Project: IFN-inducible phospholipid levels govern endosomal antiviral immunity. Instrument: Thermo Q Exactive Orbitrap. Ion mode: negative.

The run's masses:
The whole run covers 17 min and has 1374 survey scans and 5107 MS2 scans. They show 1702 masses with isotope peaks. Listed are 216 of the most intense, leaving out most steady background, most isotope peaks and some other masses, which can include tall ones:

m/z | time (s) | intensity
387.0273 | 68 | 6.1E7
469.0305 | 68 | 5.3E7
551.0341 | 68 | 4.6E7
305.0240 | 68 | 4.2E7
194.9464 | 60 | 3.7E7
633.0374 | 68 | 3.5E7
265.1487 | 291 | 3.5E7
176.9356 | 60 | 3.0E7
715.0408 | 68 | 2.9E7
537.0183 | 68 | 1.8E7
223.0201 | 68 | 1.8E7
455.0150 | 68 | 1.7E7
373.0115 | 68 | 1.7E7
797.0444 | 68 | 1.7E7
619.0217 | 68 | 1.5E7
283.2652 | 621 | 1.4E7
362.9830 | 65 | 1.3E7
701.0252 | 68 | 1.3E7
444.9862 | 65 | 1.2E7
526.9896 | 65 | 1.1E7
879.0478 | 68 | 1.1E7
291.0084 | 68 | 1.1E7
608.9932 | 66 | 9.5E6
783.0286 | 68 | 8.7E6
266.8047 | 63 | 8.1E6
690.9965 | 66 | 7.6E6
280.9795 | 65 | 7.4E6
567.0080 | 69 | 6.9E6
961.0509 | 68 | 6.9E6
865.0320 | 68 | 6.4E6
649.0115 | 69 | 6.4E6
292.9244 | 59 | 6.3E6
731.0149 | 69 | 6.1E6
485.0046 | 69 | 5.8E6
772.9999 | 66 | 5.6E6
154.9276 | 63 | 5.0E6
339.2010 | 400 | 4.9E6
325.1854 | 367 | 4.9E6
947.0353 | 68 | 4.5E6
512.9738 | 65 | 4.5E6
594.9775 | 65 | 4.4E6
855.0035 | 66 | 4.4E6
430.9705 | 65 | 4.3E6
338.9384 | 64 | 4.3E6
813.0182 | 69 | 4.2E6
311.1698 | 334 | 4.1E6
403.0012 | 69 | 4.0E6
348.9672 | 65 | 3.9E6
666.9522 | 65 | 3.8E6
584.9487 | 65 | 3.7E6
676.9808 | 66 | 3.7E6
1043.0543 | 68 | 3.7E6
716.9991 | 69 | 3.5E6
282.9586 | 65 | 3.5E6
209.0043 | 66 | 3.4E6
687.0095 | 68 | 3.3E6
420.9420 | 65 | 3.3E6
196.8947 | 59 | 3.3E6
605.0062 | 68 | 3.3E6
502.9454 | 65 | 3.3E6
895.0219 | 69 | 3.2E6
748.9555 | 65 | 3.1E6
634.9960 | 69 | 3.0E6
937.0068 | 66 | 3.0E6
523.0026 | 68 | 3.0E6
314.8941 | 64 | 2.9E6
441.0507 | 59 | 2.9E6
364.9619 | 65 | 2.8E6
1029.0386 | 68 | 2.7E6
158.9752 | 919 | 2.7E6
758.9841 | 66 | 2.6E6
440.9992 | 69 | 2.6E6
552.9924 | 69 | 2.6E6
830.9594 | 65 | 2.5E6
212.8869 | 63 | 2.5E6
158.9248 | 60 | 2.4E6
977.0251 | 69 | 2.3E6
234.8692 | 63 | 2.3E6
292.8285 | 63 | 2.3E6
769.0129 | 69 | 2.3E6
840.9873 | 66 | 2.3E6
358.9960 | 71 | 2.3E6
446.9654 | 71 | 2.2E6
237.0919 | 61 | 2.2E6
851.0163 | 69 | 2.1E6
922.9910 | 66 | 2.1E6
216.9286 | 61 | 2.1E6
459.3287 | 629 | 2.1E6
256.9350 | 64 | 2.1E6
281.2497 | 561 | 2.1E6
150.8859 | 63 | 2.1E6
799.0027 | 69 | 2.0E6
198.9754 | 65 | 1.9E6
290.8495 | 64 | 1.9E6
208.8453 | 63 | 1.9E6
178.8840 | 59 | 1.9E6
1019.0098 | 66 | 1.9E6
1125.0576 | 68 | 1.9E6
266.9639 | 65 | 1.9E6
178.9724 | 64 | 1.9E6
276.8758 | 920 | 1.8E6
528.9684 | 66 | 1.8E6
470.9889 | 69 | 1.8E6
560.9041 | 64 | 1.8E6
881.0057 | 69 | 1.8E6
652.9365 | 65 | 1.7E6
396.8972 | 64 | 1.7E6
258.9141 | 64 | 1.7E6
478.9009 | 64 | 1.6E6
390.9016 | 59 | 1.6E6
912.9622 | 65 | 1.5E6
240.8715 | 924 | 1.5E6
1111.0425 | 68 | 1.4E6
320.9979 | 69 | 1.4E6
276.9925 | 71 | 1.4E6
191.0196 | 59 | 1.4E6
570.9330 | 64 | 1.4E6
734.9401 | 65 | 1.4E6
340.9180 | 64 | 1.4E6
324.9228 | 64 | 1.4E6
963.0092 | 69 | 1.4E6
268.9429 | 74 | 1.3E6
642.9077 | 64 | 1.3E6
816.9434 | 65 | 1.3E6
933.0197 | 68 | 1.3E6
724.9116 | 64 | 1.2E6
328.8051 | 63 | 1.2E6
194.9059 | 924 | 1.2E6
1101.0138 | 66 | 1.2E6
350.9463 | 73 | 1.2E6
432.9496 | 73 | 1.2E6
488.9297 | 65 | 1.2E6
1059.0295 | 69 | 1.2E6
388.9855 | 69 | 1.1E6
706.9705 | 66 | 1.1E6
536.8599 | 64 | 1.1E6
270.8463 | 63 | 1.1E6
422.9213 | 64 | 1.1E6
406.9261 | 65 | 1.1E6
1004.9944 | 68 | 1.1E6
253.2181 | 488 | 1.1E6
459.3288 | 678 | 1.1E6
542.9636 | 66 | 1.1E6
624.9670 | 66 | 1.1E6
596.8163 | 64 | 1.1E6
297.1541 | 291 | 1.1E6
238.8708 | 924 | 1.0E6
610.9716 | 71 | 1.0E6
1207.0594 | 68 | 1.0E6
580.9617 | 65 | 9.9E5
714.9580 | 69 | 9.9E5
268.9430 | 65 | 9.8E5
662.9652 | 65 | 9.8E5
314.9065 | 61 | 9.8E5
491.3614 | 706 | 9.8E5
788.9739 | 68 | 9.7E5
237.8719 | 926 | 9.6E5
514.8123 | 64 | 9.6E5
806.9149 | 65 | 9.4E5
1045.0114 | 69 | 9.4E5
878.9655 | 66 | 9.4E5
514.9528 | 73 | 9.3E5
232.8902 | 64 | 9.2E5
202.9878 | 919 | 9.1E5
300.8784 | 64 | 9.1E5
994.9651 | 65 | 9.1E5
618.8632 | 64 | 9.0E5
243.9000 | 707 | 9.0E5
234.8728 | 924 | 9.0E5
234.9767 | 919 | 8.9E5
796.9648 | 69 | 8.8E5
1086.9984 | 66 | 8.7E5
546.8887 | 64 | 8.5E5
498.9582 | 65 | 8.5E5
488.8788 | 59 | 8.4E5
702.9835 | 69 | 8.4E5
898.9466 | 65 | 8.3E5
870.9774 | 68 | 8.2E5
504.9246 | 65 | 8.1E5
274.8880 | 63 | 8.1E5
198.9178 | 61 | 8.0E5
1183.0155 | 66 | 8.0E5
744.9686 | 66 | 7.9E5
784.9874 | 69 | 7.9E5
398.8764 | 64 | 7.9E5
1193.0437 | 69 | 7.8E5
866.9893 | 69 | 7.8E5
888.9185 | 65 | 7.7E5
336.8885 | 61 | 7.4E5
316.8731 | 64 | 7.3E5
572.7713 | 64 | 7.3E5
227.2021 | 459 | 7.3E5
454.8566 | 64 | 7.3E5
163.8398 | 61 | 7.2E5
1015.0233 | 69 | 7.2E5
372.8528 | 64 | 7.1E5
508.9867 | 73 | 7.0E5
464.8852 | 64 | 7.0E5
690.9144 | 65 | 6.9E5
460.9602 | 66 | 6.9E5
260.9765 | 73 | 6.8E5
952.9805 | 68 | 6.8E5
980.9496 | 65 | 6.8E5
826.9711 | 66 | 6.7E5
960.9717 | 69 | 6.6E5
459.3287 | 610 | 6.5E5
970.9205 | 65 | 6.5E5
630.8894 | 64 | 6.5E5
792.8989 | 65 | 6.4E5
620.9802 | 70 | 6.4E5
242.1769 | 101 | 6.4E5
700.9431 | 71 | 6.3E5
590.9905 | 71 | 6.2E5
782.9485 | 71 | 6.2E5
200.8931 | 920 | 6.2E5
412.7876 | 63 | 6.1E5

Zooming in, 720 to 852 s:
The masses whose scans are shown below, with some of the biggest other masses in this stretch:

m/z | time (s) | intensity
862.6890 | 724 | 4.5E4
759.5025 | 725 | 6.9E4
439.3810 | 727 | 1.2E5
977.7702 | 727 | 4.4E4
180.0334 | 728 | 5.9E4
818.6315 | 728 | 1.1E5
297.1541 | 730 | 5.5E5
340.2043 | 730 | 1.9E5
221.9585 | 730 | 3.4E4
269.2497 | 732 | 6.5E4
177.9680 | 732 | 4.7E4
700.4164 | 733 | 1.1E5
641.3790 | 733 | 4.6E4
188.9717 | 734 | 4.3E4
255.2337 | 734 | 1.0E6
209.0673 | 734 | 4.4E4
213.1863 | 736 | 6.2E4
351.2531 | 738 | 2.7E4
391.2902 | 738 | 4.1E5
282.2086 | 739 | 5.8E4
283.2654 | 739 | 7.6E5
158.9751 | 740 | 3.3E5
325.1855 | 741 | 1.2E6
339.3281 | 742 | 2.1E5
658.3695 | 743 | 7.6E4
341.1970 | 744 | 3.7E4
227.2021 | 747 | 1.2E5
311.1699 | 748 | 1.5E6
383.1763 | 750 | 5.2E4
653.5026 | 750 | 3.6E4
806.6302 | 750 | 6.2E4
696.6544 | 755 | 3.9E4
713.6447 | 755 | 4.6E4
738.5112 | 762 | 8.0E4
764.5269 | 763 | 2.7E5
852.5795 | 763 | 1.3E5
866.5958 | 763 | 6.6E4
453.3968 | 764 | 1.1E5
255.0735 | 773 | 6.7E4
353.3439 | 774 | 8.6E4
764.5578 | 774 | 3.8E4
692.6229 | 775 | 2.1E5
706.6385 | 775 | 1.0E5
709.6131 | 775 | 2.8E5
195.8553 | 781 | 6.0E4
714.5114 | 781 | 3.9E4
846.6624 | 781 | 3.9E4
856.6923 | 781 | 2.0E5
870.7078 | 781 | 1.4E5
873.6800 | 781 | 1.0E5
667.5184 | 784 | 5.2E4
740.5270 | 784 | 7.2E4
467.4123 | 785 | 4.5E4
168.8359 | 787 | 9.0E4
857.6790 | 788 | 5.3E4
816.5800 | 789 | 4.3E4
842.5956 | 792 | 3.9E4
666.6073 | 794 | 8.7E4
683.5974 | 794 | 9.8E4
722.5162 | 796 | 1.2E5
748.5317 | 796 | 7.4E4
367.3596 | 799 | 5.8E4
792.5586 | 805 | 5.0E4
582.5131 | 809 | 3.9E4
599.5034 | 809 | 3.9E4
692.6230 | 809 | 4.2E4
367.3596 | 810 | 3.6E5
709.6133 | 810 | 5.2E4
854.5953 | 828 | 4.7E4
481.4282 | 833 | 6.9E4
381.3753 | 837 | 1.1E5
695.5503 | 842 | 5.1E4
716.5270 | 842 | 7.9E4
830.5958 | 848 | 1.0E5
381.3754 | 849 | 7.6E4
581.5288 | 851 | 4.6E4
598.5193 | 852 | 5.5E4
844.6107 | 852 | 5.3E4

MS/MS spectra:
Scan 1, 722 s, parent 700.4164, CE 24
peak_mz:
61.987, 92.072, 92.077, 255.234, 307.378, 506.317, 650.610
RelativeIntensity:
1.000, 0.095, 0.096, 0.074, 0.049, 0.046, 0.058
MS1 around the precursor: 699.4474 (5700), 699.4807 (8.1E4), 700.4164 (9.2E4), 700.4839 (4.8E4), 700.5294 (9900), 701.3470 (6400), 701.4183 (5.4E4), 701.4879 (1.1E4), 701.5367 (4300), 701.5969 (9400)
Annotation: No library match. Candidate ion formulas, none certain: C36H63NO10P- 0.33.

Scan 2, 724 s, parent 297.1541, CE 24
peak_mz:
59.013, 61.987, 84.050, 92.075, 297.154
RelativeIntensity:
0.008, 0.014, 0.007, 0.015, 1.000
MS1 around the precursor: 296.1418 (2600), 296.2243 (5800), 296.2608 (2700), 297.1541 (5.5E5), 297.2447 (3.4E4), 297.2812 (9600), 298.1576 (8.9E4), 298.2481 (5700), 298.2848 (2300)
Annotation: Ion formula C16H25O3S-; adduct and structure open. This scan alone may not settle the call.

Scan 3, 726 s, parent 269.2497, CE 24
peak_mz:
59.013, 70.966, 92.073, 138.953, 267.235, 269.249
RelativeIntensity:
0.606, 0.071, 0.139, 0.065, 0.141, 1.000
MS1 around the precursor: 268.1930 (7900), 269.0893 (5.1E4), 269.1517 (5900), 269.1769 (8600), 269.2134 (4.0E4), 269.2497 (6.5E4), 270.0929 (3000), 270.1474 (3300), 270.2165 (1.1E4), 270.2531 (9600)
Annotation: Tentative composition C17H33O2-. The spectrum may be mixed.
Assigned peaks: 269.249 = precursor | 59.013 = C2H3O2-

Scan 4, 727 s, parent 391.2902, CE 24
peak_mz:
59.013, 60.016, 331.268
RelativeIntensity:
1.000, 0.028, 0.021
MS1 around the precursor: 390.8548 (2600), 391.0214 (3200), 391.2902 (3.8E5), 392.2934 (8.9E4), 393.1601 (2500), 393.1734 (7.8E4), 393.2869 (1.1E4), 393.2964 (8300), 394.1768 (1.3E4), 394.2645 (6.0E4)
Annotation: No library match. Candidate ion formulas, none certain: C21H43O4S- 0.28.

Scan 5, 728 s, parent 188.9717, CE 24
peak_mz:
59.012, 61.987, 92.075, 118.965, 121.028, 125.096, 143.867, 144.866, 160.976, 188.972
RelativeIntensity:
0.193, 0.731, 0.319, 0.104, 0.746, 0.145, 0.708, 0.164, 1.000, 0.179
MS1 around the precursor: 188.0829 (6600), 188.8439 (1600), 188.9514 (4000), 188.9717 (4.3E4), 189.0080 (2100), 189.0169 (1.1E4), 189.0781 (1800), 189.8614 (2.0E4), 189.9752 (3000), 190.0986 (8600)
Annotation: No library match. Formula: undetermined. Losses from the precursor: CO to 160.976.

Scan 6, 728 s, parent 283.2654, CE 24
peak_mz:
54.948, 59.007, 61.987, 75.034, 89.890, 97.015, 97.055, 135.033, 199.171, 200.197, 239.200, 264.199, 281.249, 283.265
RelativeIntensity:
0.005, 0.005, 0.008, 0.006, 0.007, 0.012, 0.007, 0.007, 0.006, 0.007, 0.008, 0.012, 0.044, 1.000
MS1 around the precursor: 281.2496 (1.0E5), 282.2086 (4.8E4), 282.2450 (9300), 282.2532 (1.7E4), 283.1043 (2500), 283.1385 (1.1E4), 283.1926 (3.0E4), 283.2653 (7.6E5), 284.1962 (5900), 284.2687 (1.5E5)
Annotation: Ion formula C18H35O2-; adduct and structure open. This scan alone may not settle the call.

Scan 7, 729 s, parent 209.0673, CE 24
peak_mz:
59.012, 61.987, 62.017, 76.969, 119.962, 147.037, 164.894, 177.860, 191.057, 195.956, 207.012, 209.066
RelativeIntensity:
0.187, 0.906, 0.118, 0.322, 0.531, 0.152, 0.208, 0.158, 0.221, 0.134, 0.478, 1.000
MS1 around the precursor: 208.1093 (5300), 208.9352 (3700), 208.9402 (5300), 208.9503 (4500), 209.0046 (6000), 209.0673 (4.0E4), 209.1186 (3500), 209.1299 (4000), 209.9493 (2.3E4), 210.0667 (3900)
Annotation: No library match. Formula: undetermined. The spectrum may be mixed.

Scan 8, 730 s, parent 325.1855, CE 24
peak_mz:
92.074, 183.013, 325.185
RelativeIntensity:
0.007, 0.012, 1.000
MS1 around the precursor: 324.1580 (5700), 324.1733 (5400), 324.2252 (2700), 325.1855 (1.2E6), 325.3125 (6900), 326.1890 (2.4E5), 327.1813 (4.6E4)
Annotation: Likely formula C18H30O3S ([M-H]-, ion C18H29O3S-). Class: Benzene and substituted derivatives. This scan alone may not settle the call.
Assigned peaks: 325.185 = precursor | 183.013 = C8H7O3S-
Structure candidates for C18H30O3S [M-H]-, most likely first: 0.21 Dodecylbenzenesulfonic acid, CCCCCCCCCCCCc1ccc(S(=O)(=O)O)cc1 | 0.09 4-dodecan-3-ylbenzenesulfonic acid, CCCCCCCCCC(CC)c1ccc(S(=O)(=O)O)cc1 | 0.09 2-dodecylbenzenesulfonic acid, CCCCCCCCCCCCc1ccccc1S(=O)(=O)O | 0.06 3-dodecylbenzenesulfonic acid, CCCCCCCCCCCCc1cccc(S(=O)(=O)O)c1 | 0.05 4-dodecan-2-ylbenzenesulfonic acid, CCCCCCCCCCC(C)c1ccc(S(=O)(=O)O)cc1 | 0.50 something else

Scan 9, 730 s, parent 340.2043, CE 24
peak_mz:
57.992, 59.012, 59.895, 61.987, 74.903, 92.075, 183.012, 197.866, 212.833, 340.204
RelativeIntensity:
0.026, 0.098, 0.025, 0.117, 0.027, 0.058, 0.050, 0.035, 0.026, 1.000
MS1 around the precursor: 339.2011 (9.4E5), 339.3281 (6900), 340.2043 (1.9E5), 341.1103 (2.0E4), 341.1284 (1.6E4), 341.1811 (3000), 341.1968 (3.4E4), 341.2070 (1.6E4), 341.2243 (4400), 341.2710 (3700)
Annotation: Tentative composition C19H31O3S-. What was isolated is the M+1 isotope of that ion.

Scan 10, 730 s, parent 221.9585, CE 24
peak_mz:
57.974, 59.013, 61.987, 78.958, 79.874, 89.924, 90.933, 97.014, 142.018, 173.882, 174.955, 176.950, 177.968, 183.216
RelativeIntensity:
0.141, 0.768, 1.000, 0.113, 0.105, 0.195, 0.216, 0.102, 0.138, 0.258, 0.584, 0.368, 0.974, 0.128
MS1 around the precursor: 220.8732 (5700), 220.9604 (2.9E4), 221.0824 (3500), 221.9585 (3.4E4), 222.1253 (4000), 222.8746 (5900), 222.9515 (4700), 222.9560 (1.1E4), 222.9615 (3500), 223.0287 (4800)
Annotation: Reads as inorganic or metal-containing ion.

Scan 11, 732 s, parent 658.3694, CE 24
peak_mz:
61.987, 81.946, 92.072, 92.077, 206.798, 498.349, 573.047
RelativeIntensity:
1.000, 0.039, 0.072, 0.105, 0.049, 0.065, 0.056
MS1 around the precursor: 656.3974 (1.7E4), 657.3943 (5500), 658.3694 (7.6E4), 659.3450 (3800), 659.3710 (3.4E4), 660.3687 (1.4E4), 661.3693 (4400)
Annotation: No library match. Candidate ion formulas, none certain: C33H57NO10P- 0.33.

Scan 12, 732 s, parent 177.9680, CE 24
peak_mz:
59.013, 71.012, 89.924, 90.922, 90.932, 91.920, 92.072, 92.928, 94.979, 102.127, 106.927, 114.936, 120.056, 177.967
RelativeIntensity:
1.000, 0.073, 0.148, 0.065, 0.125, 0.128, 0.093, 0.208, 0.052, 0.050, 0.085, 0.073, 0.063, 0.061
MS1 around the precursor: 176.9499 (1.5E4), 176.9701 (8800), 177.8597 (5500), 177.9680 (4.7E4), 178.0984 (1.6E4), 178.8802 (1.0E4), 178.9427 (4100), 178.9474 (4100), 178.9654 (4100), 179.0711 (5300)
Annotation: Reads as inorganic or metal-containing ion.

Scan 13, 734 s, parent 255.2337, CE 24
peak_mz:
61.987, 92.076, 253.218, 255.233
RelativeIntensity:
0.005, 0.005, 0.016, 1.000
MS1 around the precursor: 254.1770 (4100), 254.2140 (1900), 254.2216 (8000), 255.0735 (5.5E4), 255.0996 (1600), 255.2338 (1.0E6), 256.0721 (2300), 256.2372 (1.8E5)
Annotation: Tentative composition C16H31O2-. May be an in-source fragment.

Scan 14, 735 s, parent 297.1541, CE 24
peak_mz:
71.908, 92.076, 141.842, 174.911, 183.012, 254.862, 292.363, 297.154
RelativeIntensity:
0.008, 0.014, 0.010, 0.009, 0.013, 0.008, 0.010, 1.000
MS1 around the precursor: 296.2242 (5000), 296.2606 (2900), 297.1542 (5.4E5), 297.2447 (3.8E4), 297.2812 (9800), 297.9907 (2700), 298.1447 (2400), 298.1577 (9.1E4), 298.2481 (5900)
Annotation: Ion formula C16H25O3S-; adduct and structure open. This scan alone may not settle the call.

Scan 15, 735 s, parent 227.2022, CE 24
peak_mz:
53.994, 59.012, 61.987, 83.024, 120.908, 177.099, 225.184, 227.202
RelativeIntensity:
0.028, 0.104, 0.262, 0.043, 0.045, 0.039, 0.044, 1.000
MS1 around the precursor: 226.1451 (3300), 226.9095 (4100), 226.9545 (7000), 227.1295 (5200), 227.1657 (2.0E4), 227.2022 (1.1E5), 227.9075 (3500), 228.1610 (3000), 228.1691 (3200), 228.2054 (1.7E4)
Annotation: Tentative composition C14H27O2-. May be an in-source fragment.

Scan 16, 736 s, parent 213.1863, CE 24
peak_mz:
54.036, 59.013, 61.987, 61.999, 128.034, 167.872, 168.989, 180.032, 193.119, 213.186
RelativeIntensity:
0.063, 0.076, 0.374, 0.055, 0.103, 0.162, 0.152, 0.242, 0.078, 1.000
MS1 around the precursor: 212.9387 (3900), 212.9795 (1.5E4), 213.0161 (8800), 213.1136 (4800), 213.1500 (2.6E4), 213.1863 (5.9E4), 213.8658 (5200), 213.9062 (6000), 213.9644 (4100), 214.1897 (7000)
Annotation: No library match. Formula: undetermined. The spectrum may be mixed.

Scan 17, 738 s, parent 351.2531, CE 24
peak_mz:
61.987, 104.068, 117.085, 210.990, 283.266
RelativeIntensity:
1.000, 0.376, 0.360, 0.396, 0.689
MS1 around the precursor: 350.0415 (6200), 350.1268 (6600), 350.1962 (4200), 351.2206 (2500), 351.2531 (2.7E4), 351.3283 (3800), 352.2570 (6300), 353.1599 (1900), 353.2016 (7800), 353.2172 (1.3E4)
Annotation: Tentative composition C19H36NaO4-. Another ion of the same compound would help confirm this. Some main peaks are unassigned, so the spectrum may be mixed.

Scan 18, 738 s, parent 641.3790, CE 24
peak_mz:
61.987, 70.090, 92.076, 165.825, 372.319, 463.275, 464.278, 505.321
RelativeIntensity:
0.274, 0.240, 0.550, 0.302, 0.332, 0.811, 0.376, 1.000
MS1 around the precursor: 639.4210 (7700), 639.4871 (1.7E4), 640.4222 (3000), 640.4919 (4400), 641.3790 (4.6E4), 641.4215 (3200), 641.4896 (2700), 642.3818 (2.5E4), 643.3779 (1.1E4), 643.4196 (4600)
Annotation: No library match. Candidate ion formulas, none certain: C34H58O9P- 0.34.

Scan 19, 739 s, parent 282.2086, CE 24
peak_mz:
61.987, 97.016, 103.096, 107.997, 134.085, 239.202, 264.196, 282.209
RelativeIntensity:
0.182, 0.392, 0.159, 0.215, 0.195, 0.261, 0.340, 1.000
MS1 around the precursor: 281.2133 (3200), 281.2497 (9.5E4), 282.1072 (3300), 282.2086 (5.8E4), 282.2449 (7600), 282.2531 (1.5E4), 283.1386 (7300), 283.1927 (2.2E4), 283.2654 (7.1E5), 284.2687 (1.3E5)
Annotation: Tentative composition C16H28NO3-.

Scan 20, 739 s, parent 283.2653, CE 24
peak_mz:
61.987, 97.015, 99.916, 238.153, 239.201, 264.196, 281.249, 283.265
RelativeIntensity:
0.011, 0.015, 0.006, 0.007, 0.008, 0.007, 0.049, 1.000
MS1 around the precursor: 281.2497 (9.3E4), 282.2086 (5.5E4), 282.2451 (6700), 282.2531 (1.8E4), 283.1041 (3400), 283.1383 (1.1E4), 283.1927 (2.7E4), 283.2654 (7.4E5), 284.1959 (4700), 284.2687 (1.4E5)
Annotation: Ion formula C18H35O2-; adduct and structure open. May be an in-source fragment.

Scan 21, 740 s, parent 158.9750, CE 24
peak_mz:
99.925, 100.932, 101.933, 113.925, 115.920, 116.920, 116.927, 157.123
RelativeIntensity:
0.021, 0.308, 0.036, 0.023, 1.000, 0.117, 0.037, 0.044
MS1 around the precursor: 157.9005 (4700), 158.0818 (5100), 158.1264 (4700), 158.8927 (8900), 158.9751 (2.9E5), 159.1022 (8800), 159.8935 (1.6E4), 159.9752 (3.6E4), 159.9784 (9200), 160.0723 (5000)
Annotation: Reads as inorganic or metal-containing ion.

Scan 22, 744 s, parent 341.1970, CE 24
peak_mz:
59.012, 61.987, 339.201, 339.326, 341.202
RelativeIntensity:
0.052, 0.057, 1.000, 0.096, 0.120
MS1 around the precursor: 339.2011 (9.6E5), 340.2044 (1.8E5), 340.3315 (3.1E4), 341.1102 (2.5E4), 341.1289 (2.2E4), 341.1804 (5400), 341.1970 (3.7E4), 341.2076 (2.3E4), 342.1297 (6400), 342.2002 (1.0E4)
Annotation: Tentative composition C19H31O3S-. What was isolated is the M+2 isotope of that ion. The spectrum may be mixed.

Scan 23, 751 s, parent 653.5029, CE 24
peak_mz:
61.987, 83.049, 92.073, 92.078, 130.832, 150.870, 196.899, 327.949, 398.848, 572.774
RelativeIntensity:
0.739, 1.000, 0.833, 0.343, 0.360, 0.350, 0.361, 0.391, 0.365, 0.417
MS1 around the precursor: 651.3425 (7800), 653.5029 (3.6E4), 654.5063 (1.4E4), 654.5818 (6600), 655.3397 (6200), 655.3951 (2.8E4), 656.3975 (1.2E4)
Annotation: Reads as inorganic or metal-containing ion.

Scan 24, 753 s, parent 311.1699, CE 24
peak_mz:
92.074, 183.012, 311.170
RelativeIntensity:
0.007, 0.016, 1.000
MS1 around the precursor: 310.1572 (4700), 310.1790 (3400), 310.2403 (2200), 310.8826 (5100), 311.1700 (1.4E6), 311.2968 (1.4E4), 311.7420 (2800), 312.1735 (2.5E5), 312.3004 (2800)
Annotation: Likely formula C17H28O3S ([M-H]-, ion C17H27O3S-). Class: Benzene and substituted derivatives. This scan alone may not settle the call.
Assigned peaks: 311.170 = precursor | 183.012 = C8H7O3S-

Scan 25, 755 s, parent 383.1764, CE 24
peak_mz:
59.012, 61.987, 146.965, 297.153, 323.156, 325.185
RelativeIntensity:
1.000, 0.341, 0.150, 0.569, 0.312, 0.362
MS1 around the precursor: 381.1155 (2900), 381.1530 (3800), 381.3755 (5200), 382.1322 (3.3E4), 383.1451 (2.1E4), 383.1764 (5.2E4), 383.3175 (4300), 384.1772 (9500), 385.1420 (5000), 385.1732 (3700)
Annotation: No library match. Candidate ion formulas, none certain: C17H27N4O4S- 0.24. Losses from the precursor: C2H4O2 to 323.156.

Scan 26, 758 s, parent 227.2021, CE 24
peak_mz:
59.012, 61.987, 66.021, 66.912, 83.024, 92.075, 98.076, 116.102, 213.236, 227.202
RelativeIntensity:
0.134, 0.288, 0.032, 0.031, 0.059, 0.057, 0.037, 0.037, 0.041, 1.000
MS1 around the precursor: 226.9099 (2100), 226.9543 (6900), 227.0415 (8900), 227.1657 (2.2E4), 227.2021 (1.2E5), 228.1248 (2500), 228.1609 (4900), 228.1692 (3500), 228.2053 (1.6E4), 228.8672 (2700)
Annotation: Tentative composition C14H27O2-. May be an in-source fragment.

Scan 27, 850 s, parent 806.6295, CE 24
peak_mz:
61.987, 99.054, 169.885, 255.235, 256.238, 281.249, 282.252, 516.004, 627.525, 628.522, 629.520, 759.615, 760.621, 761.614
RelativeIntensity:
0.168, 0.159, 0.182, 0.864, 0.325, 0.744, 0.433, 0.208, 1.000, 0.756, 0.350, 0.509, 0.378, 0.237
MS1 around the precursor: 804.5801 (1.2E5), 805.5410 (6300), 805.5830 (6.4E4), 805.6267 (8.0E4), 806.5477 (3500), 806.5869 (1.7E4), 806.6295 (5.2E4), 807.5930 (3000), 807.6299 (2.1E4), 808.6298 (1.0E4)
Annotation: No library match. Formula: undetermined. Losses from the precursor: CH3NO to 761.614, CH2O2 to 760.621.

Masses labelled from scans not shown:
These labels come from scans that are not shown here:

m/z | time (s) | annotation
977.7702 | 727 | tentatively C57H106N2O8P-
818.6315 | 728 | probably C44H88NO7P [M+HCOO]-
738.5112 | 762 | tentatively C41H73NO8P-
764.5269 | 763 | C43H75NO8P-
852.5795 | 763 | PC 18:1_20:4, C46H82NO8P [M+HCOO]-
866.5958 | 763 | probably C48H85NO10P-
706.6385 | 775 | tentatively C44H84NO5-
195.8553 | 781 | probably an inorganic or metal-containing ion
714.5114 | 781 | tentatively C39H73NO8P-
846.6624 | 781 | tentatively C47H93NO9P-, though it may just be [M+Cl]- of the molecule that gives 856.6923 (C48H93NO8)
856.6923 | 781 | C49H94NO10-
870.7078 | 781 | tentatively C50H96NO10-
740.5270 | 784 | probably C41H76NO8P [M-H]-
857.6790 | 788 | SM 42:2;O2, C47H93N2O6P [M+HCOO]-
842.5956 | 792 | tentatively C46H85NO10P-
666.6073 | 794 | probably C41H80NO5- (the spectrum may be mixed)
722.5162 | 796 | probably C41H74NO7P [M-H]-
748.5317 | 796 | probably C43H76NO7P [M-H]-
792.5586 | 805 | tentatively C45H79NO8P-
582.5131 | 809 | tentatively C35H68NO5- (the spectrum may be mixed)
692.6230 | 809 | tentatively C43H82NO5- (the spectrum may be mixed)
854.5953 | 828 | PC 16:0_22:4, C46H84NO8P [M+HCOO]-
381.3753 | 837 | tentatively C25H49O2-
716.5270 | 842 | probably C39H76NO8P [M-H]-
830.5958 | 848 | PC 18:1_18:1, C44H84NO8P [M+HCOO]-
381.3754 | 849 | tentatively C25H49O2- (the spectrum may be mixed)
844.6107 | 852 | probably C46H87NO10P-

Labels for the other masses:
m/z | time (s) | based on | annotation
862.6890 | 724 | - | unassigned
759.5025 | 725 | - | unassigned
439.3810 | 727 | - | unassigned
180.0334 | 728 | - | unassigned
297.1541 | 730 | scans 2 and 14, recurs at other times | probably C16H25O3S- (perhaps background, or a peak's tail)
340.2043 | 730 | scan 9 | perhaps an isotope peak of C19H31O3S-
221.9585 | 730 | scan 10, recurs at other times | probably an inorganic or metal-containing ion (perhaps background, or a peak's tail)
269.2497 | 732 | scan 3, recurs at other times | tentatively C17H33O2- (the spectrum may be mixed) (perhaps background, or a peak's tail)
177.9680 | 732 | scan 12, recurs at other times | probably an inorganic or metal-containing ion (perhaps background, or a peak's tail)
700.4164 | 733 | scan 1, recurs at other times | unassigned (perhaps background, or a peak's tail)
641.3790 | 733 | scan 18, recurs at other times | unassigned (perhaps background, or a peak's tail)
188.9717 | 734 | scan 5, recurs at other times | unassigned (perhaps background, or a peak's tail)
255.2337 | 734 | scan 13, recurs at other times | tentatively C16H31O2- (perhaps background, or a peak's tail)
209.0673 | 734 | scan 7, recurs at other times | unassigned (perhaps background, or a peak's tail)
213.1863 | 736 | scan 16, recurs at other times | unassigned (perhaps background, or a peak's tail)
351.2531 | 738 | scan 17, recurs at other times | tentatively C19H36NaO4- (the spectrum may be mixed) (perhaps background, or a peak's tail)
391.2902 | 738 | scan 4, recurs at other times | unassigned (perhaps background, or a peak's tail)
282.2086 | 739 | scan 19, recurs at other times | tentatively C16H28NO3- (perhaps background, or a peak's tail)
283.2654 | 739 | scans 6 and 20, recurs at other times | probably C18H35O2- (perhaps background, or a peak's tail)
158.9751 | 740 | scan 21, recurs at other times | probably an inorganic or metal-containing ion (perhaps background, or a peak's tail)
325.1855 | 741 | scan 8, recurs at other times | probably C18H30O3S [M-H]- (perhaps background, or a peak's tail)
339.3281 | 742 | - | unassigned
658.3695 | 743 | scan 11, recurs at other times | unassigned (perhaps background, or a peak's tail)
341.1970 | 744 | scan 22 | perhaps an isotope peak of C19H31O3S-
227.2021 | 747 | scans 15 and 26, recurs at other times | tentatively C14H27O2- (perhaps background, or a peak's tail)
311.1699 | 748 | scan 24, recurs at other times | probably C17H28O3S [M-H]- (perhaps background, or a peak's tail)
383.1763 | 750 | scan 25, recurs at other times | unassigned (perhaps background, or a peak's tail)
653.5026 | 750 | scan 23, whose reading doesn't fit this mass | unassigned
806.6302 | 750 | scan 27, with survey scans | probably an isotope peak of 805.6265
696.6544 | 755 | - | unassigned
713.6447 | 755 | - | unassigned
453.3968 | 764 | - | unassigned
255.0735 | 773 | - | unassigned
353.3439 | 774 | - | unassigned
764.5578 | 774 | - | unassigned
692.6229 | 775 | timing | probably [M+HCOO]- of the molecule that gives 706.6385 (tentatively C42H81NO3)
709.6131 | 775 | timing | probably [M+NO3]- of the molecule that gives 706.6385 (tentatively C42H81NO3)
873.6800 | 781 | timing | probably [M+NO3]- of the molecule that gives 856.6923 (C48H93NO8)
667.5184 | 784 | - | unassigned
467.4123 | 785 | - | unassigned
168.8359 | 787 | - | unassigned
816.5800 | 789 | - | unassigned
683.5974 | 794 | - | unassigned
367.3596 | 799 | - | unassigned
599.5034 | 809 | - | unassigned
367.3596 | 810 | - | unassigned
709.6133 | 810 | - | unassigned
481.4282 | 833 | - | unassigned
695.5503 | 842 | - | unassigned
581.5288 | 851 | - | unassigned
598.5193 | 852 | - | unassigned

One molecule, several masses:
- At 775 s, 3 masses probably come from one molecule, C42H81NO3: 706.6385 [M+CH3COO]-, 692.6229 [M+HCOO]- and 709.6131 [M+NO3]-.
- At 781 s, 2 masses probably come from one molecule, C48H93NO8: 856.6923 [M+HCOO]- and 873.6800 [M+NO3]-.